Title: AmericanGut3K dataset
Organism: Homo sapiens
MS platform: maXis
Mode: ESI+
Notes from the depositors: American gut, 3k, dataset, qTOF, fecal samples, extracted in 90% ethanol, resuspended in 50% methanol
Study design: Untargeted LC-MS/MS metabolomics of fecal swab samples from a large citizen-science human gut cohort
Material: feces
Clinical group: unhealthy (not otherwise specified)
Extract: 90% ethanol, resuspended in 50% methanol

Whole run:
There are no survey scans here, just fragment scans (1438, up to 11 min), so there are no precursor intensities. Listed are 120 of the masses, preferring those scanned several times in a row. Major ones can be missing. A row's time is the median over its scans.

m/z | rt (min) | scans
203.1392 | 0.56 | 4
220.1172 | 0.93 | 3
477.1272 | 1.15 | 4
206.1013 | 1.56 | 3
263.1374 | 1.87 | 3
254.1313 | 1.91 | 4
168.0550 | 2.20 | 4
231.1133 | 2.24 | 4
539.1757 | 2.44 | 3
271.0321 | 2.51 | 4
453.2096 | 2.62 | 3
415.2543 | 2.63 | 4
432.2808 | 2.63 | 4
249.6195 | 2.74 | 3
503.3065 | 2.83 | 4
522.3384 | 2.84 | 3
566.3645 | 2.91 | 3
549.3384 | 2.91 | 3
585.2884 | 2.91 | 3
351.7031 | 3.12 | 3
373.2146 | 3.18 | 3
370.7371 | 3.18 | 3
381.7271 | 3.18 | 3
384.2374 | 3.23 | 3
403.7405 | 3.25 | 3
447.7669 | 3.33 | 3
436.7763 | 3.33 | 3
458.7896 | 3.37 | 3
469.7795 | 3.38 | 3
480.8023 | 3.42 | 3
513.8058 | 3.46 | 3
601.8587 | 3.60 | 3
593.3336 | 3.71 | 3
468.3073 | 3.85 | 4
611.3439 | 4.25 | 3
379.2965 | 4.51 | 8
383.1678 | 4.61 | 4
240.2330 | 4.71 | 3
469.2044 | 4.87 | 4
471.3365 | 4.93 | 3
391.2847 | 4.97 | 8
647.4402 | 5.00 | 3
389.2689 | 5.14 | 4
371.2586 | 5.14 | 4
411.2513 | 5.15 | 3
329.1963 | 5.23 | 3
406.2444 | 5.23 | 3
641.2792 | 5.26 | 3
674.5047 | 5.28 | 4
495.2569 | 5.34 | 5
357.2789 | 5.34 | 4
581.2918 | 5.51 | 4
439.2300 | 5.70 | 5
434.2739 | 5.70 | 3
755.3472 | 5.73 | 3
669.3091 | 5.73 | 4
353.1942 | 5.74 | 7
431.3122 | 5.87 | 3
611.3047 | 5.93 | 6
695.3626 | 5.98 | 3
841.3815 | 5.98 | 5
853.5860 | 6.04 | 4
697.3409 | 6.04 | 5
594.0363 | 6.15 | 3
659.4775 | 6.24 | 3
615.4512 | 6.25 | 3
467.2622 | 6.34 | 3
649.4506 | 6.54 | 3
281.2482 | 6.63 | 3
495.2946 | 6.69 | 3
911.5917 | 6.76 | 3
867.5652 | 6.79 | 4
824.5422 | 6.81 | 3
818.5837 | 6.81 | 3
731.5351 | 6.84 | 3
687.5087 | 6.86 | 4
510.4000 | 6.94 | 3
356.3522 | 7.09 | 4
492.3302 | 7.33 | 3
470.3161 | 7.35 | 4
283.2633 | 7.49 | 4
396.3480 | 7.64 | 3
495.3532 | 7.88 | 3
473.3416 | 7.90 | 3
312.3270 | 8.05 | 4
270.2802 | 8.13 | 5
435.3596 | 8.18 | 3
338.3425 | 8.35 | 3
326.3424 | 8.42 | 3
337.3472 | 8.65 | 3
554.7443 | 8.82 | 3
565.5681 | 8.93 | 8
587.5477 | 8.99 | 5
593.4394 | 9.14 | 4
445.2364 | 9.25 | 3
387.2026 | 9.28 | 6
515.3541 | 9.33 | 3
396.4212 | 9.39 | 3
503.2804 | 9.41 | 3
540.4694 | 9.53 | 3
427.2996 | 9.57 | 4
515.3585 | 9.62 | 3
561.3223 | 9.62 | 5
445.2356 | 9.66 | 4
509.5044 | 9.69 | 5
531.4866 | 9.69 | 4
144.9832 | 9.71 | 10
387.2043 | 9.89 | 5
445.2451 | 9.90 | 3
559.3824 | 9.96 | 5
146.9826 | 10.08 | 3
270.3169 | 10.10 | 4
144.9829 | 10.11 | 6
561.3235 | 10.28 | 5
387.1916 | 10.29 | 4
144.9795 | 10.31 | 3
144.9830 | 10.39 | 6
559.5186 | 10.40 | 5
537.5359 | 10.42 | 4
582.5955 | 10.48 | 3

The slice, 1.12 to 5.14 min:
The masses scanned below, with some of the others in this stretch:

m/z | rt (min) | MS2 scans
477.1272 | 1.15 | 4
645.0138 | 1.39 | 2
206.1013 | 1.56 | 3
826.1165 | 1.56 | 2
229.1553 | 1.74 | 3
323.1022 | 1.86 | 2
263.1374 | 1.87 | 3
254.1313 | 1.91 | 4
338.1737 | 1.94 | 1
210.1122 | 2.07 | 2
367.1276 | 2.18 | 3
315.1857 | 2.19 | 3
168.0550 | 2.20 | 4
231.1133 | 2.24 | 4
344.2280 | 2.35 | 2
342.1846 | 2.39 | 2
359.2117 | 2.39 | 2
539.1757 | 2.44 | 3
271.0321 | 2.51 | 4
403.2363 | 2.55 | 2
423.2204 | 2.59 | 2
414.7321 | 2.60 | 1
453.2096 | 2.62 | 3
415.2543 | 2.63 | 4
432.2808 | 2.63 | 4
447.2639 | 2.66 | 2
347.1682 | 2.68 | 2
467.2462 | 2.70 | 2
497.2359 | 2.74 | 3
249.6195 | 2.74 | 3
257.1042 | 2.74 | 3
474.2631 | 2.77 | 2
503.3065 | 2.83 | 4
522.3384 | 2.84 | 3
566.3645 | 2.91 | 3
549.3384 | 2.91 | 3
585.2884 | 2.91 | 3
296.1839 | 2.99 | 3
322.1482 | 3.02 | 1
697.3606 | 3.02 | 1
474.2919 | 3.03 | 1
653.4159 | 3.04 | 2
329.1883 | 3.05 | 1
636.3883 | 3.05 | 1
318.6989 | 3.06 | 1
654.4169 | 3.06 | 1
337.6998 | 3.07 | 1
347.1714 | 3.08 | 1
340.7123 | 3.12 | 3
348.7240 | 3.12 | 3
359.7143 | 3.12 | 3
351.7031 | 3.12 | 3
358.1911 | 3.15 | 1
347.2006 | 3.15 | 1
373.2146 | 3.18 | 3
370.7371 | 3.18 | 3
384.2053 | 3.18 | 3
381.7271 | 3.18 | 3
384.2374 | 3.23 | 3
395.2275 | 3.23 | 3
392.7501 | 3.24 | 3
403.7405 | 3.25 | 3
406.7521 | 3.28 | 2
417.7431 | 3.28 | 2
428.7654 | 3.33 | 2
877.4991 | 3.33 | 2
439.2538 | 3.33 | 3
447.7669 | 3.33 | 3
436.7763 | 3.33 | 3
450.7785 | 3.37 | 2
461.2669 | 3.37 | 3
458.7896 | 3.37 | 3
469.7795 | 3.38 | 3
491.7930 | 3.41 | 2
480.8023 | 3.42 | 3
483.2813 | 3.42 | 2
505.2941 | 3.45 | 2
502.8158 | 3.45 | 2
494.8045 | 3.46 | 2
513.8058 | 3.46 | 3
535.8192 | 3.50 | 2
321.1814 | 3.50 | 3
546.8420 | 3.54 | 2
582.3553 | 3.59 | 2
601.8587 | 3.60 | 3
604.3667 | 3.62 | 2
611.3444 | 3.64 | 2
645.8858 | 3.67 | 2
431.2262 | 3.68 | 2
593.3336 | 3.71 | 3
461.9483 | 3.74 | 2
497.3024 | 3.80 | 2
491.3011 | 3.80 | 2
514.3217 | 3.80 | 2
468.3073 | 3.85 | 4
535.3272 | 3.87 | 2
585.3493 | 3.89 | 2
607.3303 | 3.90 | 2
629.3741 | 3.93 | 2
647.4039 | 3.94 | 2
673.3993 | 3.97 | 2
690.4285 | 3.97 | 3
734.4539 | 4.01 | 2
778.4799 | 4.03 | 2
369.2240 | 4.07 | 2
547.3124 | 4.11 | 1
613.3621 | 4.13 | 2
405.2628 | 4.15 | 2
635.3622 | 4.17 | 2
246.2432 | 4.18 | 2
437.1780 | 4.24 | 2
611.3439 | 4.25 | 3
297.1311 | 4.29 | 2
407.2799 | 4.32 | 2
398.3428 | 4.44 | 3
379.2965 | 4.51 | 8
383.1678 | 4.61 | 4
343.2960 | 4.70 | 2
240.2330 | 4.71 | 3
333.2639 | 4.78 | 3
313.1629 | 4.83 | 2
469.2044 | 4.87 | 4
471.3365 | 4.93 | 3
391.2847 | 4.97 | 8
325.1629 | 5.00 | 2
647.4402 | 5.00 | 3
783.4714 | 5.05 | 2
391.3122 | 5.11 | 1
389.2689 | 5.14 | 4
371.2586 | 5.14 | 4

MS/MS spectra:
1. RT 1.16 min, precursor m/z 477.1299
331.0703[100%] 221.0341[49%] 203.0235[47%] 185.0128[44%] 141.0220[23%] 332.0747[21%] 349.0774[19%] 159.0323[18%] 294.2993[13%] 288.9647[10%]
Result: Likely metal adduct ion. A better scan would help confirm this.

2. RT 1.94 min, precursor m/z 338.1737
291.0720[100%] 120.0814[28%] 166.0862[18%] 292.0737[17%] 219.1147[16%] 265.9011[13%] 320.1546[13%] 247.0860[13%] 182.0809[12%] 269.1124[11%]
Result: Ion formula probably C21H24NO3+. This spectrum alone may not be enough to confirm it. Some main peaks are unassigned, so the spectrum may be mixed.

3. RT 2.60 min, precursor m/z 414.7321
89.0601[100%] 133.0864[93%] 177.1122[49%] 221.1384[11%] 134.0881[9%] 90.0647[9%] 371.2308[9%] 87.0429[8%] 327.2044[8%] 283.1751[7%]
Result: Low-mass fragments fit 133.0864 C6H13O3+, 89.0601 C4H9O2+, 87.0429 C4H7O2+. Possible markers: 133.0864 (polyethylene glycol unit), 89.0601 (polyethylene glycol unit).

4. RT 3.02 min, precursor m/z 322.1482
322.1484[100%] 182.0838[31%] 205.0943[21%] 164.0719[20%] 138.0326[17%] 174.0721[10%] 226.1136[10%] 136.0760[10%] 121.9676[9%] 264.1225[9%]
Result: Ion formula probably C13H24NO8+. This spectrum alone may not be enough to confirm it.

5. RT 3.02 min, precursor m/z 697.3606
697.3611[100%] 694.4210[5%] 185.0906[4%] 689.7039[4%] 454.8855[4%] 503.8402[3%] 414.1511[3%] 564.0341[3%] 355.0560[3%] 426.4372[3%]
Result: The ion is C30H58NaO16+. This ion alone may not settle the call.

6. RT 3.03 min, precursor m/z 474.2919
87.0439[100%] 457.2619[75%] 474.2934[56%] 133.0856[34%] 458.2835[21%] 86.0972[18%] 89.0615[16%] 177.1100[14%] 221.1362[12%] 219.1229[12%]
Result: Ion formula probably C20H44NO11+. This ion alone may not settle the call.
Assigned peaks: m/z 474.2934 C20H44NO11+ (precursor) | m/z 457.2619 C20H41O11+ | m/z 219.1229 C10H19O5+ | m/z 133.0856 C6H13O3+ | m/z 87.0439 C4H7O2+

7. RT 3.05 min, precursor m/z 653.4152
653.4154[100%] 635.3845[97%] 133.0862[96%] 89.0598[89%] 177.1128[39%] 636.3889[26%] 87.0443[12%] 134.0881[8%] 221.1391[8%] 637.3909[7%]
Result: Low-mass fragments fit 133.0862 C6H13O3+, 89.0598 C4H9O2+, 87.0443 C4H7O2+. Possible markers: 133.0862 (polyethylene glycol unit), 89.0598 (polyethylene glycol unit).

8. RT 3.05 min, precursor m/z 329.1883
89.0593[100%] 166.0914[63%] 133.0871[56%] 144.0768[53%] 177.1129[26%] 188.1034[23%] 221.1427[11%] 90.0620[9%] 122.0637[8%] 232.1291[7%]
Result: Ion formula probably C19H25N2O3+. A better scan would help confirm this.

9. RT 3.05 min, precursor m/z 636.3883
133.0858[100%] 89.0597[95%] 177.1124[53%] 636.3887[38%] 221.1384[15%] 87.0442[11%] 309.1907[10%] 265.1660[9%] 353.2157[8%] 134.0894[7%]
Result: Low-mass fragments fit 89.0597 C4H9O2+, 87.0442 C4H7O2+. Possible markers: 89.0597 (polyethylene glycol unit).

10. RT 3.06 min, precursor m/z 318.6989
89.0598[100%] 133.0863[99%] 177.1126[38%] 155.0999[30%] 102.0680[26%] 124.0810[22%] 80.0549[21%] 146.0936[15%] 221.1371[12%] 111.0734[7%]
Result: Low-mass fragments fit 89.0598 C4H9O2+. Possible markers: 89.0598 (polyethylene glycol unit).

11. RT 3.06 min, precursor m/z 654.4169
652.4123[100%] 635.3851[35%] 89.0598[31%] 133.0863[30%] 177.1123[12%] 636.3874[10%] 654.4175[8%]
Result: Tentatively HO-PEG14-OH, OCCOCCOCCOCCOCCOCCOCCOCCOCCOCCOCCOCCOCCOCCO (C28H58O15, [M+NH4]+). What was isolated is the M+2 isotope of that ion.

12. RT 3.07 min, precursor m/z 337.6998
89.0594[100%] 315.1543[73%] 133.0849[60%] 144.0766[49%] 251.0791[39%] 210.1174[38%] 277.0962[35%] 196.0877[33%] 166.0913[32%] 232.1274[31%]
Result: Low-mass fragments fit 89.0594 C4H9O2+. Possible markers: 89.0594 (polyethylene glycol unit).

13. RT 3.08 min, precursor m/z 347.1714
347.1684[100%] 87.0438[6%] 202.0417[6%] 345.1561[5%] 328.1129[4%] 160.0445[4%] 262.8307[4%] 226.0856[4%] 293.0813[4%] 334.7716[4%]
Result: Ion formula probably C16H27O8+. A better scan would help confirm this.

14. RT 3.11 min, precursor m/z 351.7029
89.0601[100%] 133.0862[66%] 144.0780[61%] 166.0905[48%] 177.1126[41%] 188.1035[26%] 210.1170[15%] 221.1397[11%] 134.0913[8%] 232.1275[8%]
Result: Low-mass fragments fit 133.0862 C6H13O3+, 89.0601 C4H9O2+. Possible markers: 133.0862 (polyethylene glycol unit), 89.0601 (polyethylene glycol unit).

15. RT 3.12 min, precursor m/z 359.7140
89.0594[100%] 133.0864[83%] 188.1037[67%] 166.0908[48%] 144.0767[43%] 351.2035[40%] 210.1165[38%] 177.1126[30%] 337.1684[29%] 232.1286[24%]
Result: Low-mass fragments fit 133.0864 C6H13O3+, 89.0594 C4H9O2+. Possible markers: 133.0864 (polyethylene glycol unit), 89.0594 (polyethylene glycol unit).

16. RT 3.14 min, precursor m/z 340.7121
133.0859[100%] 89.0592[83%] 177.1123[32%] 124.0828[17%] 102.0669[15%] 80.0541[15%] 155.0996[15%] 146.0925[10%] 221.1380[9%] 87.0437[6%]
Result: Low-mass fragments fit 89.0592 C4H9O2+, 87.0437 C4H7O2+. Possible markers: 89.0592 (polyethylene glycol unit).

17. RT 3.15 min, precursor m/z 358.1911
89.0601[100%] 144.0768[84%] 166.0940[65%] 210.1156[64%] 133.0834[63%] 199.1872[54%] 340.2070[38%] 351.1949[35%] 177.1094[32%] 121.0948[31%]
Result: Low-mass fragments fit 89.0601 C4H9O2+. Possible markers: 89.0601 (polyethylene glycol unit).

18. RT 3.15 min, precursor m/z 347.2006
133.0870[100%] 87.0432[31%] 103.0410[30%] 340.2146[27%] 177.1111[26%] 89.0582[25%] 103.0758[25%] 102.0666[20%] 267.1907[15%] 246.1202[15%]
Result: Low-mass fragments fit 103.0758 C5H11O2+, 87.0432 C4H7O2+.

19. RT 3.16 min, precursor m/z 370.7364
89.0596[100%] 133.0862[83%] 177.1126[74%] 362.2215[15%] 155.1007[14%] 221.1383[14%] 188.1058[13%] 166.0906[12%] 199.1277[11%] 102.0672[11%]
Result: Low-mass fragments fit 133.0862 C6H13O3+, 89.0596 C4H9O2+. Possible markers: 133.0862 (polyethylene glycol unit), 89.0596 (polyethylene glycol unit).

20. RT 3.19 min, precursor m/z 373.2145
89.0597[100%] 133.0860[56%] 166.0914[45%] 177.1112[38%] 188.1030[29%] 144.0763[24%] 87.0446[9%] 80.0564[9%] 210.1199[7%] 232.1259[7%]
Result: Likely magnesium adduct ion: MgC11H33N4O8+.

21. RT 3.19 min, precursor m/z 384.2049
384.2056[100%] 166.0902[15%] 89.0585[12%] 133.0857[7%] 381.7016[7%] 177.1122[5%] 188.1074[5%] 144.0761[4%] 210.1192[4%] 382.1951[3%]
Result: Low-mass fragments fit 144.0761 C5H10N3O2+, 89.0585 C4H9O2+. Possible markers: 89.0585 (polyethylene glycol unit).

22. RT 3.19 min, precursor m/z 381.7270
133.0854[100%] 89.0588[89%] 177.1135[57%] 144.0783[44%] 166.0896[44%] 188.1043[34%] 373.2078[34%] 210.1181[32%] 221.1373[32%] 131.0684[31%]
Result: Low-mass fragments fit 89.0588 C4H9O2+. Possible markers: 89.0588 (polyethylene glycol unit).

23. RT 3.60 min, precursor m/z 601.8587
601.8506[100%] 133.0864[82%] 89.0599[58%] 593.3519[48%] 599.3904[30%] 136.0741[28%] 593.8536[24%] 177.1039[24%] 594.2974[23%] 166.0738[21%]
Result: Low-mass fragments fit 133.0864 C6H13O3+, 89.0599 C4H9O2+. Possible markers: 133.0864 (polyethylene glycol unit), 89.0599 (polyethylene glycol unit).

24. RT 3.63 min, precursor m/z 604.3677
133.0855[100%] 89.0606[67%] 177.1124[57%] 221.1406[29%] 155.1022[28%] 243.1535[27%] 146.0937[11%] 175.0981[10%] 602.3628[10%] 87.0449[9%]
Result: Ion formula probably C30H54NO11+. A better scan would help confirm this.
Assigned peaks: m/z 221.1406 C13H19NO2+• | m/z 177.1124 C8H17O4+ | m/z 175.0981 C11H13NO+• | m/z 133.0855 C6H13O3+ | m/z 89.0606 C4H9O2+ | m/z 87.0449 C4H7O2+

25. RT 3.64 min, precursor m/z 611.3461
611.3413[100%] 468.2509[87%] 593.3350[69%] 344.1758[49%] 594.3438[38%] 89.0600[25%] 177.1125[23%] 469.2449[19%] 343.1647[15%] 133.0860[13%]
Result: Ion formula probably C33H47N4O7+. A better scan would help confirm this.
Assigned peaks: m/z 611.3413 C33H47N4O7+ (precursor) | m/z 594.3438 C33H46N4O6+• | m/z 593.3350 C33H45N4O6+ | m/z 344.1758 C22H22N3O+ | m/z 343.1647 C19H23N2O4+

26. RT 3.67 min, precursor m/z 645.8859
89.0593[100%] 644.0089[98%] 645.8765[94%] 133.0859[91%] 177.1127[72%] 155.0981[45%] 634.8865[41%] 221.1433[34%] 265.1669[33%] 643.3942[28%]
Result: Low-mass fragments fit 133.0859 C6H13O3+, 89.0593 C4H9O2+. Possible markers: 133.0859 (polyethylene glycol unit), 89.0593 (polyethylene glycol unit).

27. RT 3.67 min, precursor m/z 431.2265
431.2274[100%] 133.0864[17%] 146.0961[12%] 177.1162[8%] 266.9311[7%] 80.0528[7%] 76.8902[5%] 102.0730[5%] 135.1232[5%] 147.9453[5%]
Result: Ion formula probably C19H36NaO9+. This ion alone may not settle the call.

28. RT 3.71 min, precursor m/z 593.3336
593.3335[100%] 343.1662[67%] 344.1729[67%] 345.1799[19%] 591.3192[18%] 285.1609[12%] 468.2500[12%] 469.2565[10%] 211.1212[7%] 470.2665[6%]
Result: Ion C33H45N4O6+, likely [M+H]+ of C33H44N4O6; structure open. Class: Tetrapyrroles and derivatives.
Assigned peaks: m/z 593.3335 C33H45N4O6+ (precursor) | m/z 469.2565 C28H37O6+ | m/z 345.1799 C19H25N2O4+ | m/z 343.1662 C19H23N2O4+ | m/z 285.1609 C17H21N2O2+ | m/z 211.1212 C14H15N2+
Structure candidates for C33H44N4O6 [M+H]+, most likely first: CCC1=C(C)C(=O)NC1CC1=NC(=Cc2[nH]c(CC3NC(=O)C(CC)C3C)c(C)c2CCC(=O)O)C(CCC(=O)O)=C1C (in silico): 12% | CCC=C(C)C(Cc1[nH]c(C=C2N=C(CC3NC(=O)C(C)=C3CC)C(C)=C2CCC(=O)O)c(CCC(=O)O)c1C)NC=O: 4% | not listed: 84%

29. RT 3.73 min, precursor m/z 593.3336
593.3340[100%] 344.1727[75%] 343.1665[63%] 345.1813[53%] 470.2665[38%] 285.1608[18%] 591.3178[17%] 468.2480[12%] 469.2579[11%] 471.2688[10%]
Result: Ion C33H45N4O6+, likely [M+H]+ of C33H44N4O6; structure open. Class: Tetrapyrroles and derivatives.
Assigned peaks: m/z 593.3340 C33H45N4O6+ (precursor) | m/z 469.2579 C28H37O6+ | m/z 468.2480 C26H34N3O5+ | m/z 345.1813 C19H25N2O4+ | m/z 344.1727 C19H24N2O4+• | m/z 285.1608 C17H21N2O2+
Structure candidates for C33H44N4O6 [M+H]+, most likely first: CCC1=C(C)C(=O)NC1CC1=NC(=Cc2[nH]c(CC3NC(=O)C(CC)C3C)c(C)c2CCC(=O)O)C(CCC(=O)O)=C1C (in silico): 12% | CCC=C(C)C(Cc1[nH]c(C=C2N=C(CC3NC(=O)C(C)=C3CC)C(C)=C2CCC(=O)O)c(CCC(=O)O)c1C)NC=O: 4% | not listed: 84%

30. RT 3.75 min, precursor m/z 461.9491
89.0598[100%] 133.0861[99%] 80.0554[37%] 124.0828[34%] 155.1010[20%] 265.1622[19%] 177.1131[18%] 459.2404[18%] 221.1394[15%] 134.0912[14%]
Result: Low-mass fragments fit 133.0861 C6H13O3+, 89.0598 C4H9O2+. Possible markers: 133.0861 (polyethylene glycol unit), 89.0598 (polyethylene glycol unit).

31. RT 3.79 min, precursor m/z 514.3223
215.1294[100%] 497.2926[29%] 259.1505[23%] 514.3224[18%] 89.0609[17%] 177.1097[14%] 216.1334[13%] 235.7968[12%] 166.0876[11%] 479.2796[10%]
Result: Ion formula probably C23H48NO11+. A better scan would help confirm this.
Assigned peaks: m/z 514.3224 C23H48NO11+ (precursor) | m/z 497.2926 C23H45O11+ | m/z 215.1294 C14H17NO+•

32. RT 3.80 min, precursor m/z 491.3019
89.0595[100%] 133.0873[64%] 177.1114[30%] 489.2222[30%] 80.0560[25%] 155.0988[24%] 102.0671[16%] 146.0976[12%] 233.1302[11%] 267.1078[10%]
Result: Ion formula probably C28H43O7+. A better scan would help confirm this.

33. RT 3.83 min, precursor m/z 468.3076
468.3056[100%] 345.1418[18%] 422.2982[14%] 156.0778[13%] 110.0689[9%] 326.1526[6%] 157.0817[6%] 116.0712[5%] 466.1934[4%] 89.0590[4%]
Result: Ion formula probably C27H43NNaO4+. This ion alone may not settle the call.

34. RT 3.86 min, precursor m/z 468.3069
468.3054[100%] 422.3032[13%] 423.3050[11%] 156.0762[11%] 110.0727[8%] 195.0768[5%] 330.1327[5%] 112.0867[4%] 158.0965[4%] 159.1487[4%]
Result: Ion formula probably C27H43NNaO4+. This ion alone may not settle the call.

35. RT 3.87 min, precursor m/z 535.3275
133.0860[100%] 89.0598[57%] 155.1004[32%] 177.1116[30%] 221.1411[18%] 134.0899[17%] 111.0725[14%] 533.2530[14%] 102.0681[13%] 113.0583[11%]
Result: Ion formula probably C30H47O8+.

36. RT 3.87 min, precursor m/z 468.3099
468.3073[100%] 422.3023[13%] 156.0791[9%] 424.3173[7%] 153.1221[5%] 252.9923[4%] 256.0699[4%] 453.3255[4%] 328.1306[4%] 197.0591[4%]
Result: Ion formula probably C27H43NNaO4+. This ion alone may not settle the call.

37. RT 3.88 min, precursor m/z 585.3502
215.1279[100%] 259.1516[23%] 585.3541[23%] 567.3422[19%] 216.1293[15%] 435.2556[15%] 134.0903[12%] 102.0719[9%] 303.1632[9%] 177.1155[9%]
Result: Ion C27H53O13+, likely [M+H]+ of C27H52O13; structure open. A better scan would help confirm this.
Assigned peaks: m/z 435.2556 C21H39O9+ | m/z 215.1279 C11H19O4+
Structure candidates for C27H52O13 [M+H]+, most likely first: C#CCOCCOCCOCCOCCOCCOCCOCCOCCOCCOCCOCCOCCO: 35% | not listed: 65%

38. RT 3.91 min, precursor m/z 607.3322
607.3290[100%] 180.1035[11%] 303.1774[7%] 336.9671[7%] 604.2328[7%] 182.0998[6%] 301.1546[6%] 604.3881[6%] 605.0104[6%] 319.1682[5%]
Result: Appears at about the same time as scan 37, and the two masses fit one molecule, C27H52O13, as [M+H]+ there and [M+Na]+ here. Without that clue: Ion formula probably C29H51O13+. A better scan would help confirm this.

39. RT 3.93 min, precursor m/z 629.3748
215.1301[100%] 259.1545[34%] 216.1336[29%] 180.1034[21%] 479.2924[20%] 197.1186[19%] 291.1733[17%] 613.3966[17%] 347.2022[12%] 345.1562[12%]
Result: Ion formula probably C29H57O14+. A better scan would help confirm this. Some main peaks are unassigned, so the spectrum may be mixed.

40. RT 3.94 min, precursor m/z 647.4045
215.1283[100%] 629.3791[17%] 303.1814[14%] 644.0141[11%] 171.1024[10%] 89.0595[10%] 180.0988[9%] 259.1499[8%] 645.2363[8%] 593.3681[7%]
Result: Low-mass fragments fit 89.0595 C4H9O2+.

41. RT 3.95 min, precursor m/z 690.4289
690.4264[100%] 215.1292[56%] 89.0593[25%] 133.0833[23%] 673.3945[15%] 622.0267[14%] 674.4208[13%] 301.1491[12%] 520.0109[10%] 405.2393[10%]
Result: The ion is C31H64NO15+. A better scan would help confirm this.

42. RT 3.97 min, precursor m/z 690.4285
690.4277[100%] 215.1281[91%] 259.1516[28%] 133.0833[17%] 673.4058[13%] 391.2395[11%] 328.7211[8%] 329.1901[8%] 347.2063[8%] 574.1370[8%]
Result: Ion C31H64NO15+, likely [M+NH4]+ of C31H60O15; structure open. A better scan would help confirm this.
Assigned peaks: m/z 690.4277 C31H64NO15+ (precursor) | m/z 347.2063 C17H31O7+ | m/z 329.1901 C24H25O+ | m/z 215.1281 C11H19O4+
Structure candidates for C31H60O15 [M+NH4]+, most likely first: O=C(O)CCCCCCCC(=O)OCCOCCOCCOCCOCCOCCOCCOCCOCCOCCOCCO (in silico): 16% | not listed: 84%

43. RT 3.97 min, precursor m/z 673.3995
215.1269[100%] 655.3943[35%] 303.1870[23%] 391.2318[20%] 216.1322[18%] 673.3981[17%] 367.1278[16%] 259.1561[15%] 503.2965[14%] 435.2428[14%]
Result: Elutes with scan 42, and the two masses fit one molecule, C31H60O15, as [M+NH4]+ there and [M+H]+ here. That would make the ion C31H61O15+.

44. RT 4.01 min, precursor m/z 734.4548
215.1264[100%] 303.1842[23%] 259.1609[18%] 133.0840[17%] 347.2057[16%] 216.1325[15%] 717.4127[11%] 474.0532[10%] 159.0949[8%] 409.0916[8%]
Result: The ion is C33H68NO16+. A better scan would help confirm this.
Assigned peaks: m/z 347.2057 C17H31O7+ | m/z 303.1842 C18H25NO3+• | m/z 215.1264 C11H19O4+

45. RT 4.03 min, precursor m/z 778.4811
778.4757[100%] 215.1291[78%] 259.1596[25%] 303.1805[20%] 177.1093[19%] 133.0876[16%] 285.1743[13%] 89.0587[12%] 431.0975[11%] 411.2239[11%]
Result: The ion is C35H72NO17+. A better scan would help confirm this.
Assigned peaks: m/z 778.4757 C35H72NO17+ (precursor) | m/z 303.1805 C15H27O6+ | m/z 215.1291 C14H17NO+• | m/z 89.0587 C4H9O2+

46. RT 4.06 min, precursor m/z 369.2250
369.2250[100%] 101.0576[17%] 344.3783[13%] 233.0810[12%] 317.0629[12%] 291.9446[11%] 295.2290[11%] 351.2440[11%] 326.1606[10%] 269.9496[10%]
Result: Ion formula probably C18H34NaO6+. This ion alone may not settle the call.

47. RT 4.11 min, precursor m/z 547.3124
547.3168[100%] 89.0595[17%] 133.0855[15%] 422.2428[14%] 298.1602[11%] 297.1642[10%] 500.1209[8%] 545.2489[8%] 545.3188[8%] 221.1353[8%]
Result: Low-mass fragments fit 89.0595 C4H9O2+. Possible markers: 89.0595 (polyethylene glycol unit).

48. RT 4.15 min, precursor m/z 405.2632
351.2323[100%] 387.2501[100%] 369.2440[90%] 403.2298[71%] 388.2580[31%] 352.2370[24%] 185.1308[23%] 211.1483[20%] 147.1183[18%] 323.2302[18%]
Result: Ion C24H37O5+, likely [M+H]+ of C24H36O5; structure open. Class: Steroids and steroid derivatives.
Assigned peaks: m/z 388.2580 C24H36O4+• | m/z 387.2501 C24H35O4+ | m/z 369.2440 C24H33O3+ | m/z 351.2323 C24H31O2+ | m/z 211.1483 C16H19+
Structure candidates for C24H36O5 [M+H]+, most likely first: 7beta-hydroxy-3,12-dioxo-5beta-cholan-24-oate, CC(CCC(=O)O)C1CCC2C3C(O)CC4CC(=O)CCC4(C)C3CC(=O)C12C: 19% | 3alpha-Hydroxy-1,7-dioxo-5beta-cholan-24-oic Acid, CC(CCC(=O)O)C1CCC2C3C(=O)CC4CC(O)CC(=O)C4(C)C3CCC12C: 5% | 6,7-diketolithocholic acid, CC(CCC(=O)O)C1CCC2C3C(=O)C(=O)C4CC(O)CCC4(C)C3CCC12C: 5% | 2beta,3beta-Dihydroxy-6-oxo-5alpha-chol-7-en-24-oic acid, CC(CCC(=O)O)C1CCC2C3=CC(=O)C4CC(O)C(O)CC4(C)C3CCC21C: 3% | not listed: 68%

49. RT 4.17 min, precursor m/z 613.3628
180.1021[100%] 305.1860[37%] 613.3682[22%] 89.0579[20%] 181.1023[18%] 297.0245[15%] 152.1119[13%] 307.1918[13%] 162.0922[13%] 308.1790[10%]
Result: Ion formula probably C33H49N4O7+. A better scan would help confirm this.
Assigned peaks: m/z 308.1790 C12H26N3O6+ | m/z 307.1918 C19H23N4+ | m/z 305.1860 C17H25N2O3+ | m/z 180.1021 C10H14NO2+

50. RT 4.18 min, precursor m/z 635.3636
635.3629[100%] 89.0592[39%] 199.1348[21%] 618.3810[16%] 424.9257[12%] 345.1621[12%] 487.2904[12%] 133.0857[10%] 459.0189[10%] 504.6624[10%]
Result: Ion formula probably C29H56NaO13+. This ion alone may not settle the call.

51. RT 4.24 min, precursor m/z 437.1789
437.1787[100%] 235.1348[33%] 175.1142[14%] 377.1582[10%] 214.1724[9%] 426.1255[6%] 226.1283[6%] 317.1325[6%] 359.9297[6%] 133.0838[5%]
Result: The ion is C20H30NaO9+. A better scan would help confirm this.

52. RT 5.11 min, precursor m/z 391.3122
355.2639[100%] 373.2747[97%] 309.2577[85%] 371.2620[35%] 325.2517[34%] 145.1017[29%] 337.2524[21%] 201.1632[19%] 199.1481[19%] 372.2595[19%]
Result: Low-mass fragments fit 145.1017 C11H13+.

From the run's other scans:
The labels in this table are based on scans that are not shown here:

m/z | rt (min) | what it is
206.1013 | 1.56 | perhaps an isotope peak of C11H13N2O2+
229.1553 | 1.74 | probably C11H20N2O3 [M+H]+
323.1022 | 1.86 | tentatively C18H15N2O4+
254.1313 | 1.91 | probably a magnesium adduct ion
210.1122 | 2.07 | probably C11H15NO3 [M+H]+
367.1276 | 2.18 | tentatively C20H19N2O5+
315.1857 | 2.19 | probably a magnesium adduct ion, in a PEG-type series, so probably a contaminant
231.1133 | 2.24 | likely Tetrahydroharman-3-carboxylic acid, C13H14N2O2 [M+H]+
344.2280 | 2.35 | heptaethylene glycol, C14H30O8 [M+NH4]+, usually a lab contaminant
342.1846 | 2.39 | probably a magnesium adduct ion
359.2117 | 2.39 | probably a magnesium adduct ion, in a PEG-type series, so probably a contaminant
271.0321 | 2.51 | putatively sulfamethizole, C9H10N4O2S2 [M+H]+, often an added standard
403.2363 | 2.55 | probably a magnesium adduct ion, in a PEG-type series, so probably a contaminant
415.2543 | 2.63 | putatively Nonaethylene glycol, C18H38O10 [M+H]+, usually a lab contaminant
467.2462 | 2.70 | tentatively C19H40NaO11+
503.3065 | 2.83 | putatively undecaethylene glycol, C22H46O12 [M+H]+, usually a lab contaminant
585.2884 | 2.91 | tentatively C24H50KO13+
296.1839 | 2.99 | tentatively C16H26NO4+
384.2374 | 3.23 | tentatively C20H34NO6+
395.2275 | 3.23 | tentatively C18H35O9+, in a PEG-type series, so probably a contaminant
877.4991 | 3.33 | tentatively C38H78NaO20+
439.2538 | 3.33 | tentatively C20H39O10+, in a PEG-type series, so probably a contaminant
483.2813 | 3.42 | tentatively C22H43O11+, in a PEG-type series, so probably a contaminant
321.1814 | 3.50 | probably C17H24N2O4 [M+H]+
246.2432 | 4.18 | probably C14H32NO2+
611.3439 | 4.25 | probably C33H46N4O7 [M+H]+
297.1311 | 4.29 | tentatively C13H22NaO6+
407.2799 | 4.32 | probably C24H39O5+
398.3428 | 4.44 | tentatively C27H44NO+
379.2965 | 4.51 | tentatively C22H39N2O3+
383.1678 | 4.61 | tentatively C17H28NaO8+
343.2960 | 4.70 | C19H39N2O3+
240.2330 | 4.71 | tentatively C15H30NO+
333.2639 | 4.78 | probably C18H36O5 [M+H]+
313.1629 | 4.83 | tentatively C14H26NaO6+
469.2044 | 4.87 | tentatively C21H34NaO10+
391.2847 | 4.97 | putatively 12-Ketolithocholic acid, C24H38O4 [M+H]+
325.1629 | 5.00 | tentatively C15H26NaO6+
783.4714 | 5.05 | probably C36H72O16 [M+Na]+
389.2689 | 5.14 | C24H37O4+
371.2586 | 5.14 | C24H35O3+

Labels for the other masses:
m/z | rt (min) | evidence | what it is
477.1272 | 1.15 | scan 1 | probably a metal adduct ion
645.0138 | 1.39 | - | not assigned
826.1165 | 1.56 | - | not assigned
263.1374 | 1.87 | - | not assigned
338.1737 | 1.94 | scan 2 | tentatively C21H24NO3+ (the spectrum may be mixed)
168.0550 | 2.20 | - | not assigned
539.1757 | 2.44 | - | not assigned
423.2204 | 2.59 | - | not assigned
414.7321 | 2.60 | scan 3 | not assigned
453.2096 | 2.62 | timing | probably [M+K]+ of the molecule that gives 415.2543 (putatively Nonaethylene glycol), usually a lab contaminant
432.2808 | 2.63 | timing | probably [M+NH4]+ of the molecule that gives 415.2543 (putatively Nonaethylene glycol), usually a lab contaminant
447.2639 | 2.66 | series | likely a PEG-type polymer or detergent, one of a series with steps of C2H4O
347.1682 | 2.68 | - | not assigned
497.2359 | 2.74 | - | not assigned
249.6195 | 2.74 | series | likely a PEG-type polymer or detergent, one of a series with steps of C2H4O
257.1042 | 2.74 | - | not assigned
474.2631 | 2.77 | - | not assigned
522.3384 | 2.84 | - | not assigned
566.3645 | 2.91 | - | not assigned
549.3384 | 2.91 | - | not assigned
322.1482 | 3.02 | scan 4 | tentatively C13H24NO8+
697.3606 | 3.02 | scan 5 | probably C30H58NaO16+
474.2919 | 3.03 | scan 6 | tentatively C20H44NO11+
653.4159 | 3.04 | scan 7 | not assigned
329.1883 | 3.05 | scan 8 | tentatively C19H25N2O3+
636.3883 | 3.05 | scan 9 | not assigned
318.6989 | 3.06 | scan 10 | not assigned
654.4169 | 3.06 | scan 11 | perhaps an isotope peak of C28H62NO15+
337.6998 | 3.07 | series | likely a PEG-type polymer or detergent, one of a series with steps of C2H4O
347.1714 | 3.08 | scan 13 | tentatively C16H27O8+
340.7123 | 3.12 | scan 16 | not assigned
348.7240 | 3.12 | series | likely a PEG-type polymer or detergent, one of a series with steps of C2H4O
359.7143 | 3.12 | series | likely a PEG-type polymer or detergent, one of a series with steps of C2H4O
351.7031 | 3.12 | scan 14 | not assigned
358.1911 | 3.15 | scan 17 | not assigned
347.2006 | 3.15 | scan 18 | not assigned
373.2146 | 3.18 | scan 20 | probably a magnesium adduct ion
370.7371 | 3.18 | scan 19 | not assigned
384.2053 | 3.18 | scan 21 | not assigned
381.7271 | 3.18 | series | likely a PEG-type polymer or detergent, one of a series with steps of C2H4O
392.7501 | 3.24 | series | likely a PEG-type polymer or detergent, one of a series with steps of C2H4O
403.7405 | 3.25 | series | likely a PEG-type polymer or detergent, one of a series with steps of C2H4O
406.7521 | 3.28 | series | likely a PEG-type polymer or detergent, one of a series with steps of C2H4O
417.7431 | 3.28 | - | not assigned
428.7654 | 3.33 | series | likely a PEG-type polymer or detergent, one of a series with steps of C2H4O
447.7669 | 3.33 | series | likely a PEG-type polymer or detergent, one of a series with steps of C2H4O
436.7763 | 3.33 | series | likely a PEG-type polymer or detergent, one of a series with steps of C2H4O
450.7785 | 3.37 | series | likely a PEG-type polymer or detergent, one of a series with steps of C2H4O
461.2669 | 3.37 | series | likely a PEG-type polymer or detergent, one of a series with steps of C2H4O
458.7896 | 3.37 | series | likely a PEG-type polymer or detergent, one of a series with steps of C2H4O
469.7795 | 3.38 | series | likely a PEG-type polymer or detergent, one of a series with steps of C2H4O
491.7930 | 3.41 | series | likely a PEG-type polymer or detergent, one of a series with steps of C2H4O
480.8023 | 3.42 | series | likely a PEG-type polymer or detergent, one of a series with steps of C2H4O
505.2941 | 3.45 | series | likely a PEG-type polymer or detergent, one of a series with steps of C2H4O
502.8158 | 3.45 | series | likely a PEG-type polymer or detergent, one of a series with steps of C2H4O
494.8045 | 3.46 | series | likely a PEG-type polymer or detergent, one of a series with steps of C2H4O
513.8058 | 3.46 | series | likely a PEG-type polymer or detergent, one of a series with steps of C2H4O
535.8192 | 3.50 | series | likely a PEG-type polymer or detergent, one of a series with steps of C2H4O
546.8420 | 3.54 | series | likely a PEG-type polymer or detergent, one of a series with steps of C2H4O
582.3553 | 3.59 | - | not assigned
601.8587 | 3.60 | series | likely a PEG-type polymer or detergent, one of a series with steps of C2H4O
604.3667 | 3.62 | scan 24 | tentatively C30H54NO11+
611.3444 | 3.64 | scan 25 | tentatively C33H47N4O7+
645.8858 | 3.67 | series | likely a PEG-type polymer or detergent, one of a series with steps of C2H4O
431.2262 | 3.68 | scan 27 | tentatively C19H36NaO9+, in a PEG-type series, so probably a contaminant
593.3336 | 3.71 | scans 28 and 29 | probably C33H44N4O6 [M+H]+
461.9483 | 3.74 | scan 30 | not assigned
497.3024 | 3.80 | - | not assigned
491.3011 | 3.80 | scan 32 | tentatively C28H43O7+
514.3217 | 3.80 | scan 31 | tentatively C23H48NO11+
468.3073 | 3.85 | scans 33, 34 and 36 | tentatively C27H43NNaO4+
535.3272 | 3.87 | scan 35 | tentatively C30H47O8+
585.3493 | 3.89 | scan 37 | probably C27H52O13 [M+H]+
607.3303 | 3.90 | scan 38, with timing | tentatively C29H51O13+, though it may just be [M+Na]+ of the molecule that gives 585.3493 (C27H52O13)
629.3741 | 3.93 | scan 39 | tentatively C29H57O14+ (the spectrum may be mixed)
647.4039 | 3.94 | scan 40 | not assigned
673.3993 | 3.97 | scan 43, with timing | probably [M+H]+ of the molecule that gives 690.4285 (C31H60O15)
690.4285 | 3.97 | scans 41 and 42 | probably C31H60O15 [M+NH4]+
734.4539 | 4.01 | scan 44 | probably C33H68NO16+
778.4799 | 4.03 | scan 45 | probably C35H72NO17+
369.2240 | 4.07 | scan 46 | tentatively C18H34NaO6+
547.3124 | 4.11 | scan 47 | not assigned
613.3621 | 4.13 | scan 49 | tentatively C33H49N4O7+
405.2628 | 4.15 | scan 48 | probably C24H36O5 [M+H]+
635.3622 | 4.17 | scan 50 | tentatively C29H56NaO13+
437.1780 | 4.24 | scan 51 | probably C20H30NaO9+
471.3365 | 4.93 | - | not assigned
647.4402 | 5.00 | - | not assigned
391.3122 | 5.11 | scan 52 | not assigned

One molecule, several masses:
- At 2.63 min, 3 masses probably come from one molecule, putatively Nonaethylene glycol (C18H38O10), usually a lab contaminant: 415.2543 [M+H]+, 432.2808 [M+NH4]+ and 453.2096 [M+K]+.
- At 3.97 min, 2 masses probably come from one molecule, C31H60O15: 690.4285 [M+NH4]+ and 673.3993 [M+H]+.